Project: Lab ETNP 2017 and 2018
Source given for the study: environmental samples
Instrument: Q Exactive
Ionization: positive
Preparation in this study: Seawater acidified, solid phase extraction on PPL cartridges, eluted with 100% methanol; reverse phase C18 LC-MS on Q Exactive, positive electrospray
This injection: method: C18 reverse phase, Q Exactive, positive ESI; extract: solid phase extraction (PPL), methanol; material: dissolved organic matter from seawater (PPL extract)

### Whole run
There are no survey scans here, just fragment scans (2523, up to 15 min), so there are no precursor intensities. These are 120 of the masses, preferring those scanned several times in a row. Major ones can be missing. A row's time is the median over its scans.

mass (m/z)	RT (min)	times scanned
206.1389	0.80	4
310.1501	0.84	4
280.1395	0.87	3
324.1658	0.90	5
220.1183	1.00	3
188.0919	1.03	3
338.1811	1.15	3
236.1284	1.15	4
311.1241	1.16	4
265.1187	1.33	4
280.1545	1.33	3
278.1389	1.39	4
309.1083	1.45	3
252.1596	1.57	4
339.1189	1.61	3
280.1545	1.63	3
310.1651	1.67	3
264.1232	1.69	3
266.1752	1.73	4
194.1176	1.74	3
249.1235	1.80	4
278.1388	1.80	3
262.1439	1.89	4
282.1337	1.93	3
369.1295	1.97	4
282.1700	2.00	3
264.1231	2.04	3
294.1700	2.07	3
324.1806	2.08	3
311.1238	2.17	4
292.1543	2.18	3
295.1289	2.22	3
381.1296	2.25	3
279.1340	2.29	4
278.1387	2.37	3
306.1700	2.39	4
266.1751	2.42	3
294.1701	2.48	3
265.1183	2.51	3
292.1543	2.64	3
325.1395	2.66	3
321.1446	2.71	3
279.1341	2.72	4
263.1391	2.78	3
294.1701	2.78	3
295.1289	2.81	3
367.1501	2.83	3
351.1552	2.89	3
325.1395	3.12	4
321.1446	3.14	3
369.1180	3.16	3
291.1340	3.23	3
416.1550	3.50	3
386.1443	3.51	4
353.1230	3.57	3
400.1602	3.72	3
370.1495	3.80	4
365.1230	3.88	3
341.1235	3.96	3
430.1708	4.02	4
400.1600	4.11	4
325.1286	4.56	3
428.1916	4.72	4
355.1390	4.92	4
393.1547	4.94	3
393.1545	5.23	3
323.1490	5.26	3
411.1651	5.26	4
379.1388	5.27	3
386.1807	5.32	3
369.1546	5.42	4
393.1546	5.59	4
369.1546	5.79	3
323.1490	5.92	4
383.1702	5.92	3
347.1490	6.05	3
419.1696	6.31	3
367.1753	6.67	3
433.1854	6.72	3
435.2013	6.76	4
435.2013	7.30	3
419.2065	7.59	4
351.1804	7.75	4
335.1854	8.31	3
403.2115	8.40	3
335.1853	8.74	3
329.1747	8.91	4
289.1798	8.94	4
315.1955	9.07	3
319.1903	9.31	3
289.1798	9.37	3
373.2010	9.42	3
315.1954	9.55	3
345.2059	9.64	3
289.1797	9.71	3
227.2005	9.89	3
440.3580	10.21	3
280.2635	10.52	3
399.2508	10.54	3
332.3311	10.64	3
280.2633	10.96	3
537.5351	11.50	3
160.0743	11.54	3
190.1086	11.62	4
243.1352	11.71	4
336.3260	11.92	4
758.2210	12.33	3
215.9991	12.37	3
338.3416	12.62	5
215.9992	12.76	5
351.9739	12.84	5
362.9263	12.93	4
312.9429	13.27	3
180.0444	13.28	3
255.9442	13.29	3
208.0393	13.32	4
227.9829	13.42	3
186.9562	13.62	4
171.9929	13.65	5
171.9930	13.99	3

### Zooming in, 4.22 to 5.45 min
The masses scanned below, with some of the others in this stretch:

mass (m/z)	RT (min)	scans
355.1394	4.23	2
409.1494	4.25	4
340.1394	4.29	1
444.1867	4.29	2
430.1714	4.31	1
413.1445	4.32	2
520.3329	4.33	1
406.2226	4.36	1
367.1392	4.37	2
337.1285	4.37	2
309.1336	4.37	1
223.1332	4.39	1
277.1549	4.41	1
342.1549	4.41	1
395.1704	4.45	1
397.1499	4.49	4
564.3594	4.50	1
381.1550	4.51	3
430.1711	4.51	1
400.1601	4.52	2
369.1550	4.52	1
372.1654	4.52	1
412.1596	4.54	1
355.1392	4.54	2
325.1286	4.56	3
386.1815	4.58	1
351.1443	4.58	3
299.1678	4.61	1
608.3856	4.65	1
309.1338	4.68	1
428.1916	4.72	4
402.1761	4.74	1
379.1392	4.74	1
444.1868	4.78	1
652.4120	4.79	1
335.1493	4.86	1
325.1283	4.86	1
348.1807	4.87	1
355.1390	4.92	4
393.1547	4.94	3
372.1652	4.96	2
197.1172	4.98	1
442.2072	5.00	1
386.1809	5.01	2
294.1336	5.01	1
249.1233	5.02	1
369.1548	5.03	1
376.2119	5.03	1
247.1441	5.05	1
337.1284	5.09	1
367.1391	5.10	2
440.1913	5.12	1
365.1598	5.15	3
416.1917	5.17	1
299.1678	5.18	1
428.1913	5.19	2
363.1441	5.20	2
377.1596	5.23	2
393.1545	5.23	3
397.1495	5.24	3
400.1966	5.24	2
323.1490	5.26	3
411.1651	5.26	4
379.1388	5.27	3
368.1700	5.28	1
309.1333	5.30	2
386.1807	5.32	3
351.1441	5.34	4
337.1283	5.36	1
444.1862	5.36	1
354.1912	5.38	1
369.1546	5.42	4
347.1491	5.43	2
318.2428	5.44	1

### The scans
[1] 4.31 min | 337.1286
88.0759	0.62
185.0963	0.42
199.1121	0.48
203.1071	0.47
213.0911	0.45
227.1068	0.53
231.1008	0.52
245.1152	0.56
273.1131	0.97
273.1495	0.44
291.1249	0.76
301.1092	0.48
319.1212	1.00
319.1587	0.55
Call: Composition C17H21O7+; not identified further. A better scan would help confirm this.
Annotated peaks:
185.0963 C13H13O+
199.1121 C14H15O+
203.1071 C13H15O2+
213.0911 C14H13O2+
227.1068 C15H15O2+
231.1008 C14H15O3+
273.1131 C16H17O4+

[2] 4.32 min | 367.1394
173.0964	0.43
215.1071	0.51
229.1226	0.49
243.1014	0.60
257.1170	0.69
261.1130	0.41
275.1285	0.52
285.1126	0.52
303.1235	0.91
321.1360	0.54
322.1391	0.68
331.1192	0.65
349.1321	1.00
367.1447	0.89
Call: Mass differences fit 2 H2O to 331.1192, CH2O2 + H2O to 303.1235. No confident formula. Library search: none.

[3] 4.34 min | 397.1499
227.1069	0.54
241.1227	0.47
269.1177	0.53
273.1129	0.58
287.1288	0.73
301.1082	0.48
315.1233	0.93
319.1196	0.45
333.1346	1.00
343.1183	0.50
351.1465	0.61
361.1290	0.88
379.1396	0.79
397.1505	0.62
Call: Likely formula C19H24O9 ([M+H]+, ion C19H25O9+).
Annotated peaks:
227.1069 C15H15O2+
241.1227 C16H17O2+
269.1177 C17H17O3+
273.1129 C16H17O4+
287.1288 C17H19O4+
315.1233 C18H19O5+
343.1183 C19H19O6+
361.1290 C19H21O7+
379.1396 C19H23O8+
397.1505 C19H25O9+ precursor

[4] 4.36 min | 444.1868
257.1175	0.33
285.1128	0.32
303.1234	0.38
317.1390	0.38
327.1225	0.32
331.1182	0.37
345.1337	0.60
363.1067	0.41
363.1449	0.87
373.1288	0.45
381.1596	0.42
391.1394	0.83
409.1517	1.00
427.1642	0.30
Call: Likely formula C20H26O10 ([M+NH4]+, ion C20H30NO10+).
Annotated peaks:
285.1128 C17H17O4+
303.1234 C17H19O5+
317.1390 C18H21O5+
327.1225 C19H19O5+
331.1182 C18H19O6+
345.1337 C19H21O6+
363.1067 C18H19O8+
363.1449 C19H23O7+
373.1288 C20H21O7+
391.1394 C20H23O8+

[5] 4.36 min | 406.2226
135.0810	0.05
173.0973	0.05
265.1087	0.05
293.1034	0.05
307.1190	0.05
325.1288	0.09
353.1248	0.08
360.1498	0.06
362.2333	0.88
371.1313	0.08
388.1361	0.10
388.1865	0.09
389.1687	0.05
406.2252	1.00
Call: Mass differences fit CO2 to 362.2333. By mass alone: 135.0810 C9H11O+. No confident formula. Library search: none.

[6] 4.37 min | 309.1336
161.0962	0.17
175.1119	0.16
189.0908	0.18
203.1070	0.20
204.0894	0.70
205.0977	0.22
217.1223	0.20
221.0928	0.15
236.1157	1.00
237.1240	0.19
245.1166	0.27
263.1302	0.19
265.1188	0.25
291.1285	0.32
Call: Composition C16H21O6+; not identified further. A better scan would help confirm this.

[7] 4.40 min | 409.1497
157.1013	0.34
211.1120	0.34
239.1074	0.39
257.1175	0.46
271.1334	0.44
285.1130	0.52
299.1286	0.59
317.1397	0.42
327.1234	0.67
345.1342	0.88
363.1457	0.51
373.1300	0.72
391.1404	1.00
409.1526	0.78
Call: Mass differences fit H2O to 391.1404, CH2O2 to 363.1457, CH2O2 + H2O to 345.1342. By mass alone: 157.1013 C12H13+. Formula candidates: C21H21N4O5+ 0.08. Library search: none.

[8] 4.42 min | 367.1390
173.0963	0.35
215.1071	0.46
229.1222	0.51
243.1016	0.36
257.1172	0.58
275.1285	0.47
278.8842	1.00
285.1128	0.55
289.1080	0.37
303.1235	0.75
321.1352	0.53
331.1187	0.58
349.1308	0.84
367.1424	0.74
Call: Mass differences fit 2 H2O to 331.1187, CH2O2 + H2O to 303.1235. No confident formula. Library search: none.

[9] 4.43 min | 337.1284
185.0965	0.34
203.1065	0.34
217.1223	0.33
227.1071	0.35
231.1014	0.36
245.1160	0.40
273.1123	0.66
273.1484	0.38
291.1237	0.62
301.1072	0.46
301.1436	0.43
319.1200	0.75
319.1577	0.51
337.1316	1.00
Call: Ion formula probably C17H21O7+.
Annotated peaks:
185.0965 C13H13O+
203.1065 C13H15O2+
217.1223 C14H17O2+
227.1071 C15H15O2+
231.1014 C14H15O3+
273.1123 C16H17O4+
291.1237 C16H19O5+
301.1072 C17H17O5+
337.1316 C17H21O7+ precursor

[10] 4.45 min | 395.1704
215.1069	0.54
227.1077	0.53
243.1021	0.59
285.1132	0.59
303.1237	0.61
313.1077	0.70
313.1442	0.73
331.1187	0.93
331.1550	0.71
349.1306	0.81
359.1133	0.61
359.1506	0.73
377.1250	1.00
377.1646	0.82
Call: Likely formula C20H26O8 ([M+H]+, ion C20H27O8+).
Annotated peaks:
215.1069 C14H15O2+
243.1021 C15H15O3+
285.1132 C17H17O4+
303.1237 C17H19O5+
313.1077 C18H17O5+
313.1442 C19H21O4+
331.1187 C18H19O6+
331.1550 C19H23O5+

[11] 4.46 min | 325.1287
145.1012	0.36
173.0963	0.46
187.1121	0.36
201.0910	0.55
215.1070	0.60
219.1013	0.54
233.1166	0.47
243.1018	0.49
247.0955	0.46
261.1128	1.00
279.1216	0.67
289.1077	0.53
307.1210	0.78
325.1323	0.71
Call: Likely formula C16H20O7 ([M+H]+, ion C16H21O7+).
Annotated peaks:
145.1012 C11H13+
173.0963 C12H13O+
187.1121 C13H15O+
201.0910 C13H13O2+
215.1070 C14H15O2+
219.1013 C13H15O3+
233.1166 C14H17O3+
243.1018 C15H15O3+
261.1128 C15H17O4+
289.1077 C16H17O5+

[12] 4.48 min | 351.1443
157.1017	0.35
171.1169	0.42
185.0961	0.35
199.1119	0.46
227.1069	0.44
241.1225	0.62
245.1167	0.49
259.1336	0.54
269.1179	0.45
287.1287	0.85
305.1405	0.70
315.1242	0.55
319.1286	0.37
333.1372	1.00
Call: Mass differences fit 2 H2O to 315.1242, CH2O2 + H2O to 287.1287. By mass alone: 171.1169 C13H15+, 157.1017 C12H13+. No confident formula. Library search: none.

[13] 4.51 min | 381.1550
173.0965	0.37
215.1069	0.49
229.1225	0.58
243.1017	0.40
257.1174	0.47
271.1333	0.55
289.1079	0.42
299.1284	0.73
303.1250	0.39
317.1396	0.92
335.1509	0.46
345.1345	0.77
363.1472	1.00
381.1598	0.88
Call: Mass differences fit 2 H2O to 345.1345, CH2O2 to 335.1509, CH2O2 + H2O to 317.1396. No confident formula. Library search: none.

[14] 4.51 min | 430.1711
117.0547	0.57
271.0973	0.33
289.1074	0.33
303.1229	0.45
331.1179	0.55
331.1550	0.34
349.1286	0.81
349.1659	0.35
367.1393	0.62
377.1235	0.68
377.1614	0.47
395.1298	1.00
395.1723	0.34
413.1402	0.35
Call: Likely formula C19H24O10 ([M+NH4]+, ion C19H28NO10+).
Annotated peaks:
117.0547 C5H9O3+
271.0973 C16H15O4+
289.1074 C16H17O5+
303.1229 C17H19O5+
331.1179 C18H19O6+
349.1286 C18H21O7+
367.1393 C18H23O8+
377.1235 C19H21O8+

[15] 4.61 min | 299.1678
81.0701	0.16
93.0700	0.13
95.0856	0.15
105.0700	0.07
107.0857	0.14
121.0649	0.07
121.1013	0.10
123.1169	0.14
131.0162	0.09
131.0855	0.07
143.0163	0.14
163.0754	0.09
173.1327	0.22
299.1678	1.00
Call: Ion formula probably C16H27O3S+.
Annotated peaks:
81.0701 C6H9+
93.0700 C7H9+
95.0856 C7H11+
105.0700 C8H9+
107.0857 C8H11+
121.0649 C8H9O+
121.1013 C9H13+
123.1169 C9H15+
131.0162 C5H7O2S+
131.0855 C10H11+
143.0163 C6H7O2S+
163.0754 C10H11O2+
173.1327 C13H17+
299.1678 C16H27O3S+ precursor

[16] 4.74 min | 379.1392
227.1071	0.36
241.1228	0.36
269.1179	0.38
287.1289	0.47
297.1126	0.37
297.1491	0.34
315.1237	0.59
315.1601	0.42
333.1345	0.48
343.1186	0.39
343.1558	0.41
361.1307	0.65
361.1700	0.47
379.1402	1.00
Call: Composition C19H23O8+; not identified further.
Annotated peaks:
227.1071 C15H15O2+
241.1228 C16H17O2+
269.1179 C17H17O3+
297.1126 C18H17O4+
315.1237 C18H19O5+
343.1186 C19H19O6+
379.1402 C19H23O8+ precursor

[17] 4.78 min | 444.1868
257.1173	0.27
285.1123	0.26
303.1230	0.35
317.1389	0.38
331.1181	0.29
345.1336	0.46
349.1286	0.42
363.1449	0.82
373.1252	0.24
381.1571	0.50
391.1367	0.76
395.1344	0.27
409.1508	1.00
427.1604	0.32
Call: Likely formula C20H26O10 ([M+NH4]+, ion C20H30NO10+).
Annotated peaks:
285.1123 C17H17O4+
303.1230 C17H19O5+
317.1389 C18H21O5+
331.1181 C18H19O6+
345.1336 C19H21O6+
349.1286 C18H21O7+
363.1449 C19H23O7+
395.1344 C19H23O9+
427.1604 C20H27O10+

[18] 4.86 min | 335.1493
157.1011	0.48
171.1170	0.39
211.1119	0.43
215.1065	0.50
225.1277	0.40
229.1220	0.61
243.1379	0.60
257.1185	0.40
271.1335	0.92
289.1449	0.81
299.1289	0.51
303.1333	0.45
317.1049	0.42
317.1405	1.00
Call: Mass differences fit 2 H2O to 299.1289, CH2O2 to 289.1449, CH2O2 + H2O to 271.1335. By mass alone: 171.1170 C13H15+, 157.1011 C12H13+. No confident formula. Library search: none.

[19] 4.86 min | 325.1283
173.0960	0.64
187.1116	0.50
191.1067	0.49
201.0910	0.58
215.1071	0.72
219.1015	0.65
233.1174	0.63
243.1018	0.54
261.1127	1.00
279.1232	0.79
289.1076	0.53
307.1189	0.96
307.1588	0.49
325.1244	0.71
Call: Mass differences fit H2O to 307.1189, 2 H2O to 289.1076, CH2O2 to 279.1232, CH2O2 + H2O to 261.1127. No confident formula. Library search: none.

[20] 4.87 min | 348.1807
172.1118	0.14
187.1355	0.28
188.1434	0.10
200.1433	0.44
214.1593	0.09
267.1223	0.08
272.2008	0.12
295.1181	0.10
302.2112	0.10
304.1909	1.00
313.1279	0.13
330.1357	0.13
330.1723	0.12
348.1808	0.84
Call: Ion formula probably C19H26NO5+. A better scan would help confirm this.
Annotated peaks:
172.1118 C12H14N+
187.1355 C13H17N+•
188.1434 C13H18N+
200.1433 C14H18N+
214.1593 C15H20N+
267.1223 C14H19O5+
304.1909 C18H26NO3+
348.1808 C19H26NO5+ precursor

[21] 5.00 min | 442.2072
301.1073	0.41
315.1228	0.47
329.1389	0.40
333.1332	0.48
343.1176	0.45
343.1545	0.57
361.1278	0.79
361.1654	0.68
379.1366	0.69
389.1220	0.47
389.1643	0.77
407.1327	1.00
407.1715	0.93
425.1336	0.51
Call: Likely formula C21H28O9 ([M+NH4]+, ion C21H32NO9+).
Annotated peaks:
315.1228 C18H19O5+
329.1389 C19H21O5+
333.1332 C18H21O6+
343.1176 C19H19O6+
343.1545 C20H23O5+
361.1278 C19H21O7+
361.1654 C20H25O6+
407.1715 C21H27O8+

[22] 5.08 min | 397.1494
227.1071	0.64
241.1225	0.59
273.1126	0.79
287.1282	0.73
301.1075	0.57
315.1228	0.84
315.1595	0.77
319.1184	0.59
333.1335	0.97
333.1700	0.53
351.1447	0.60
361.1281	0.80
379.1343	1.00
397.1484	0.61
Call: Likely formula C19H24O9 ([M+H]+, ion C19H25O9+).
Annotated peaks:
227.1071 C15H15O2+
241.1225 C16H17O2+
273.1126 C16H17O4+
287.1282 C17H19O4+
301.1075 C17H17O5+
315.1228 C18H19O5+
319.1184 C17H19O6+
333.1335 C18H21O6+
351.1447 C18H23O7+
361.1281 C19H21O7+
397.1484 C19H25O9+ precursor

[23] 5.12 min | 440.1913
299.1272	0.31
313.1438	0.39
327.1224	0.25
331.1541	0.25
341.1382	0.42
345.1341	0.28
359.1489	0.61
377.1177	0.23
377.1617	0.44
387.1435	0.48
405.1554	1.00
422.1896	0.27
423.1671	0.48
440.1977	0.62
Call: Mass differences fit H2O + NH3 to 405.1554. Formula candidates: C21H30NO9+ 0.79. Top candidate: [M+NH4]+ of C21H26O9. Assuming C21H30NO9+: assigned ions: 405.1554 C21H25O8+, 387.1435 C21H23O7+, 359.1489 C20H23O6+, 345.1341 C19H21O6+, 341.1382 C20H21O5+, 331.1541 C19H23O5+, 327.1224 C19H19O5+, 313.1438 C19H21O4+, 299.1272 C18H19O4+. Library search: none.

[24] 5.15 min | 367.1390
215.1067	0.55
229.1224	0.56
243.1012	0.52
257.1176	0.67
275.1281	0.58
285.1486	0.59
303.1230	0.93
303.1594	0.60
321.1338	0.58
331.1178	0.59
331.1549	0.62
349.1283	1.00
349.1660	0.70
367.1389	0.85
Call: Likely formula C18H22O8 ([M+H]+, ion C18H23O8+).
Annotated peaks:
215.1067 C14H15O2+
229.1224 C15H17O2+
243.1012 C15H15O3+
257.1176 C16H17O3+
275.1281 C16H19O4+
303.1230 C17H19O5+
321.1338 C17H21O6+
331.1178 C18H19O6+
349.1283 C18H21O7+
367.1389 C18H23O8+ precursor

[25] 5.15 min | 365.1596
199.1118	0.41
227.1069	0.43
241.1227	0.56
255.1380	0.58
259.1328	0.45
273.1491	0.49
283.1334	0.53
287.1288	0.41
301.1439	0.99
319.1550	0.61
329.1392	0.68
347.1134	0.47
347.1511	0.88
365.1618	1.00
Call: Mass differences fit 2 H2O to 329.1392, CH2O2 to 319.1550, CH2O2 + H2O to 301.1439. No confident formula. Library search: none.

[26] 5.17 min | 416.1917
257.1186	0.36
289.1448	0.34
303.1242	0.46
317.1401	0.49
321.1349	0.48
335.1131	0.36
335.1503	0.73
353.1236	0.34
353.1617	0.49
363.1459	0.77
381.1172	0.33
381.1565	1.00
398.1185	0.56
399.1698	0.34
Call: Composition C19H30NO9+; not identified further. Another ion of the same compound would help confirm this.

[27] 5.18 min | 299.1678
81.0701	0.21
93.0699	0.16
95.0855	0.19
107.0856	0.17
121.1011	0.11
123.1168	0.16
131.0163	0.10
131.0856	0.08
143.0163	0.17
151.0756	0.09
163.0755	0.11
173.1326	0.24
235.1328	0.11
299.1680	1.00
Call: Ion formula probably C16H27O3S+. A better scan would help confirm this.
Annotated peaks:
81.0701 C6H9+
93.0699 C7H9+
95.0855 C7H11+
107.0856 C8H11+
121.1011 C9H13+
123.1168 C9H15+
131.0163 C5H7O2S+
131.0856 C10H11+
143.0163 C6H7O2S+
151.0756 C9H11O2+
163.0755 C10H11O2+
173.1326 C13H17+
235.1328 C14H19O3+
299.1680 C16H27O3S+ precursor

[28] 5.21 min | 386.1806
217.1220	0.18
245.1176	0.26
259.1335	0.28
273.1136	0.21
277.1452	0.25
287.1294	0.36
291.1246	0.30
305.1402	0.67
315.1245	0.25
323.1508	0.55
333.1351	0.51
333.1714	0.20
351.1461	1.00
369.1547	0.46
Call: Composition C18H28NO8+; not identified further. A better scan would help confirm this.

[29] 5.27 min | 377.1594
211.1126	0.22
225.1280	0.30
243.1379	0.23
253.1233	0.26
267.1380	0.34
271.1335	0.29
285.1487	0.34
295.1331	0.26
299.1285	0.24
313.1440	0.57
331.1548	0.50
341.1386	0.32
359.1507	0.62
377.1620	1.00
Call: Mass differences fit 2 H2O to 341.1386, CH2O2 to 331.1548, CH2O2 + H2O to 313.1440. Formula candidates: C17H27N2NaO4P+ 0.09. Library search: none.

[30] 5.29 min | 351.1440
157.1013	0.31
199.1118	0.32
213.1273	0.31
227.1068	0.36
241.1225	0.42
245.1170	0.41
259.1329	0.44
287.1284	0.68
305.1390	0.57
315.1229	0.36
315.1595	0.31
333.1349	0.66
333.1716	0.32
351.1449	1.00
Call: Likely formula C18H22O7 ([M+H]+, ion C18H23O7+).
Annotated peaks:
157.1013 C12H13+
199.1118 C14H15O+
213.1273 C15H17O+
227.1068 C15H15O2+
241.1225 C16H17O2+
245.1170 C15H17O3+
259.1329 C16H19O3+
287.1284 C17H19O4+
305.1390 C17H21O5+
315.1229 C18H19O5+
351.1449 C18H23O7+ precursor

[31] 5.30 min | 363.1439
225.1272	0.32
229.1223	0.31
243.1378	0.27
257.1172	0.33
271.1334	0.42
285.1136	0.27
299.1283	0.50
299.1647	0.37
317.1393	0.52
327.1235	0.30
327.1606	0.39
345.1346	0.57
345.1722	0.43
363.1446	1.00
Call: Composition C19H23O7+; not identified further. May be an in-source fragment.
Annotated peaks:
225.1272 C16H17O+
229.1223 C15H17O2+
243.1378 C16H19O2+
257.1172 C16H17O3+
271.1334 C17H19O3+
299.1283 C18H19O4+
317.1393 C18H21O5+
327.1235 C19H19O5+
363.1446 C19H23O7+ precursor

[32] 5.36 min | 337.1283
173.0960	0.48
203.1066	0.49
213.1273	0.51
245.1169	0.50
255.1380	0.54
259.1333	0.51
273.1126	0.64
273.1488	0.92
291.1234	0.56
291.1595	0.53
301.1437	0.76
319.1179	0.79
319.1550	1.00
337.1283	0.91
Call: Composition C17H21O7+; not identified further.
Annotated peaks:
173.0960 C12H13O+
203.1066 C13H15O2+
213.1273 C15H17O+
245.1169 C15H17O3+
259.1333 C16H19O3+
273.1126 C16H17O4+
291.1234 C16H19O5+
319.1179 C17H19O6+
337.1283 C17H21O7+ precursor

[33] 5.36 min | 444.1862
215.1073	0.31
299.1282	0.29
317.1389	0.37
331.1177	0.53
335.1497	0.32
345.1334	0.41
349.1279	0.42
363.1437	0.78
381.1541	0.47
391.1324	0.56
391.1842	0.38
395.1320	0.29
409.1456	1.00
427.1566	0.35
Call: Composition C20H30NO10+; not identified further.
Annotated peaks:
215.1073 C14H15O2+
299.1282 C18H19O4+
317.1389 C18H21O5+
331.1177 C18H19O6+
335.1497 C18H23O6+
345.1334 C19H21O6+
349.1279 C18H21O7+
363.1437 C19H23O7+
381.1541 C19H25O8+
391.1842 C17H29NO9+•

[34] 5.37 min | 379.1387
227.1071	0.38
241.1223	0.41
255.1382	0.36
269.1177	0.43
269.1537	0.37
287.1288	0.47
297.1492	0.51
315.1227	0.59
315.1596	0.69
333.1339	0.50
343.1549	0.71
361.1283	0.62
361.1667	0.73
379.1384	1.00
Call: Composition C19H23O8+; not identified further.
Annotated peaks:
227.1071 C15H15O2+
241.1223 C16H17O2+
255.1382 C17H19O2+
269.1177 C17H17O3+
287.1288 C17H19O4+
315.1227 C18H19O5+
333.1339 C18H21O6+
361.1283 C19H21O7+
379.1384 C19H23O8+ precursor

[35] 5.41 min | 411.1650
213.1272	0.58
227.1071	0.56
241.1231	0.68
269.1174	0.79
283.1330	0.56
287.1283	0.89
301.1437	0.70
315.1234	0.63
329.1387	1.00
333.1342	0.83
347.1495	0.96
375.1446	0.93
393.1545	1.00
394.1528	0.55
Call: [M+H]+ of C20H26O9; probably Bruceine D, CC1=CC(=O)C(O)C2(C)C1CC1OC(=O)C(O)C3(O)C4(C)OCC13C2C(O)C4O or a near isomer.
Annotated peaks:
213.1272 C15H17O+
227.1071 C15H15O2+
241.1231 C16H17O2+
269.1174 C17H17O3+
283.1330 C18H19O3+
287.1283 C17H19O4+
301.1437 C18H21O4+
315.1234 C18H19O5+
329.1387 C19H21O5+
333.1342 C18H21O6+
347.1495 C19H23O6+
375.1446 C20H23O7+
393.1545 C20H25O8+

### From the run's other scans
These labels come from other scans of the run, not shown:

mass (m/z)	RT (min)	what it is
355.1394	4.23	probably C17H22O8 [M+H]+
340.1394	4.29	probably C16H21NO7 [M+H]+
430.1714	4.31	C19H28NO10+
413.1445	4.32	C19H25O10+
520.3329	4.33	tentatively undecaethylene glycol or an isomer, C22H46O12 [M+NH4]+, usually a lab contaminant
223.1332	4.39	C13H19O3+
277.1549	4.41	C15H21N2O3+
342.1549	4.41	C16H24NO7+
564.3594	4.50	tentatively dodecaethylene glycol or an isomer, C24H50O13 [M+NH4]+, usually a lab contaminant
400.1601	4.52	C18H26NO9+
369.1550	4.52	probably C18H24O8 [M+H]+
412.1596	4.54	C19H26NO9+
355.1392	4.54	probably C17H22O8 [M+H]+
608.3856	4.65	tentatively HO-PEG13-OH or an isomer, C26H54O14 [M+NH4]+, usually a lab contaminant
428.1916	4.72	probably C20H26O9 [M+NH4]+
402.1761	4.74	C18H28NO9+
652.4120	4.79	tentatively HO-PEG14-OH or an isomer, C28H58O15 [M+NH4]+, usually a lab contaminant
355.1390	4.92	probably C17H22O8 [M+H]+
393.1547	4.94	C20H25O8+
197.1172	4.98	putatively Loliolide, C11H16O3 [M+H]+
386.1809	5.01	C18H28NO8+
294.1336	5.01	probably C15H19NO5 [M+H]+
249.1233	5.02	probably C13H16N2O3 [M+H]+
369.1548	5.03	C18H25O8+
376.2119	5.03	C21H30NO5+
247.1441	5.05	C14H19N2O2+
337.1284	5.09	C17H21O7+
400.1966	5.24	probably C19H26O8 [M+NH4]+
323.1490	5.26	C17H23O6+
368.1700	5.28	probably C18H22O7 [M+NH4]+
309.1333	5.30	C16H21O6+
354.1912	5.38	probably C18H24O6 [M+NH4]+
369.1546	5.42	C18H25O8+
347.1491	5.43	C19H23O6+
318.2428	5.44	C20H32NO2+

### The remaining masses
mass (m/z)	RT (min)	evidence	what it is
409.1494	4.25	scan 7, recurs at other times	unknown (perhaps background, or a peak's tail)
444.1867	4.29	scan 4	probably C20H26O10 [M+NH4]+
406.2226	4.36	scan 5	unknown
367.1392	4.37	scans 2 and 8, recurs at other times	unknown (perhaps background, or a peak's tail)
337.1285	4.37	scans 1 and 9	probably C17H21O7+
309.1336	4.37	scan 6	probably C16H21O6+
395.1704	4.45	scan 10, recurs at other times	probably C20H26O8 [M+H]+ (perhaps background, or a peak's tail)
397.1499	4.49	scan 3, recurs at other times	probably C19H24O9 [M+H]+ (perhaps background, or a peak's tail)
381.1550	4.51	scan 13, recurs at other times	unknown (perhaps background, or a peak's tail)
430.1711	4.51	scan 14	probably C19H24O10 [M+NH4]+
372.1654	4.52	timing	probably [M+NH4]+ of the molecule that gives 355.1392 (C17H22O8)
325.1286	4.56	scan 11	probably C16H20O7 [M+H]+
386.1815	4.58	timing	probably [M+NH4]+ of the molecule that gives 369.1550 (C18H24O8)
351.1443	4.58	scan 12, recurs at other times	unknown (perhaps background, or a peak's tail)
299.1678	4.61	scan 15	tentatively C16H27O3S+
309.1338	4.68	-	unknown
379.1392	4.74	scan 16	C19H23O8+
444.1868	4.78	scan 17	probably C20H26O10 [M+NH4]+
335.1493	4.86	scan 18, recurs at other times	unknown (perhaps background, or a peak's tail)
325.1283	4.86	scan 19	unknown
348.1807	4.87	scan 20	tentatively C19H26NO5+
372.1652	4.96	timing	probably [M+NH4]+ of the molecule that gives 355.1390 (C17H22O8)
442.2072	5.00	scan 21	probably C21H28O9 [M+NH4]+
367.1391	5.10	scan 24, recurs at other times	probably C18H22O8 [M+H]+ (perhaps background, or a peak's tail)
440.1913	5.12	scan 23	unknown
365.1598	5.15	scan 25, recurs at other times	unknown (perhaps background, or a peak's tail)
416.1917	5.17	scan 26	probably C19H30NO9+
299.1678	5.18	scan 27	tentatively C16H27O3S+
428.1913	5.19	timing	probably [M+NH4]+ of the molecule that gives 411.1651 (likely Bruceine D or an isomer)
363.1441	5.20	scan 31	C19H23O7+
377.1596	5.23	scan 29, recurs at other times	unknown (perhaps background, or a peak's tail)
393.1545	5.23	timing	probably [M+H-H2O]+ of the molecule that gives 411.1651 (likely Bruceine D or an isomer)
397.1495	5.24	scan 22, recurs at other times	probably C19H24O9 [M+H]+ (perhaps background, or a peak's tail)
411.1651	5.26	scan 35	likely Bruceine D or an isomer, C20H26O9 [M+H]+
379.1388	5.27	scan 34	C19H23O8+
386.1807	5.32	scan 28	probably C18H28NO8+
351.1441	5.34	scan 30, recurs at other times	probably C18H22O7 [M+H]+ (perhaps background, or a peak's tail)
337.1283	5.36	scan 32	C17H21O7+
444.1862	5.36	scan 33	C20H30NO10+

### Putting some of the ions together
- At 4.52 min, 2 masses probably come from one molecule, C18H24O8: 369.1550 [M+H]+ and 386.1815 [M+NH4]+.
- At 4.54 min, 2 masses probably come from one molecule, C17H22O8: 355.1392 [M+H]+ and 372.1654 [M+NH4]+.
- At 4.92 min, 2 masses probably come from one molecule, C17H22O8: 355.1390 [M+H]+ and 372.1652 [M+NH4]+.
- At 5.26 min, 3 masses probably come from one molecule, likely Bruceine D or an isomer (C20H26O9): 411.1651 [M+H]+, 428.1913 [M+NH4]+ and 393.1545 [M+H-H2O]+.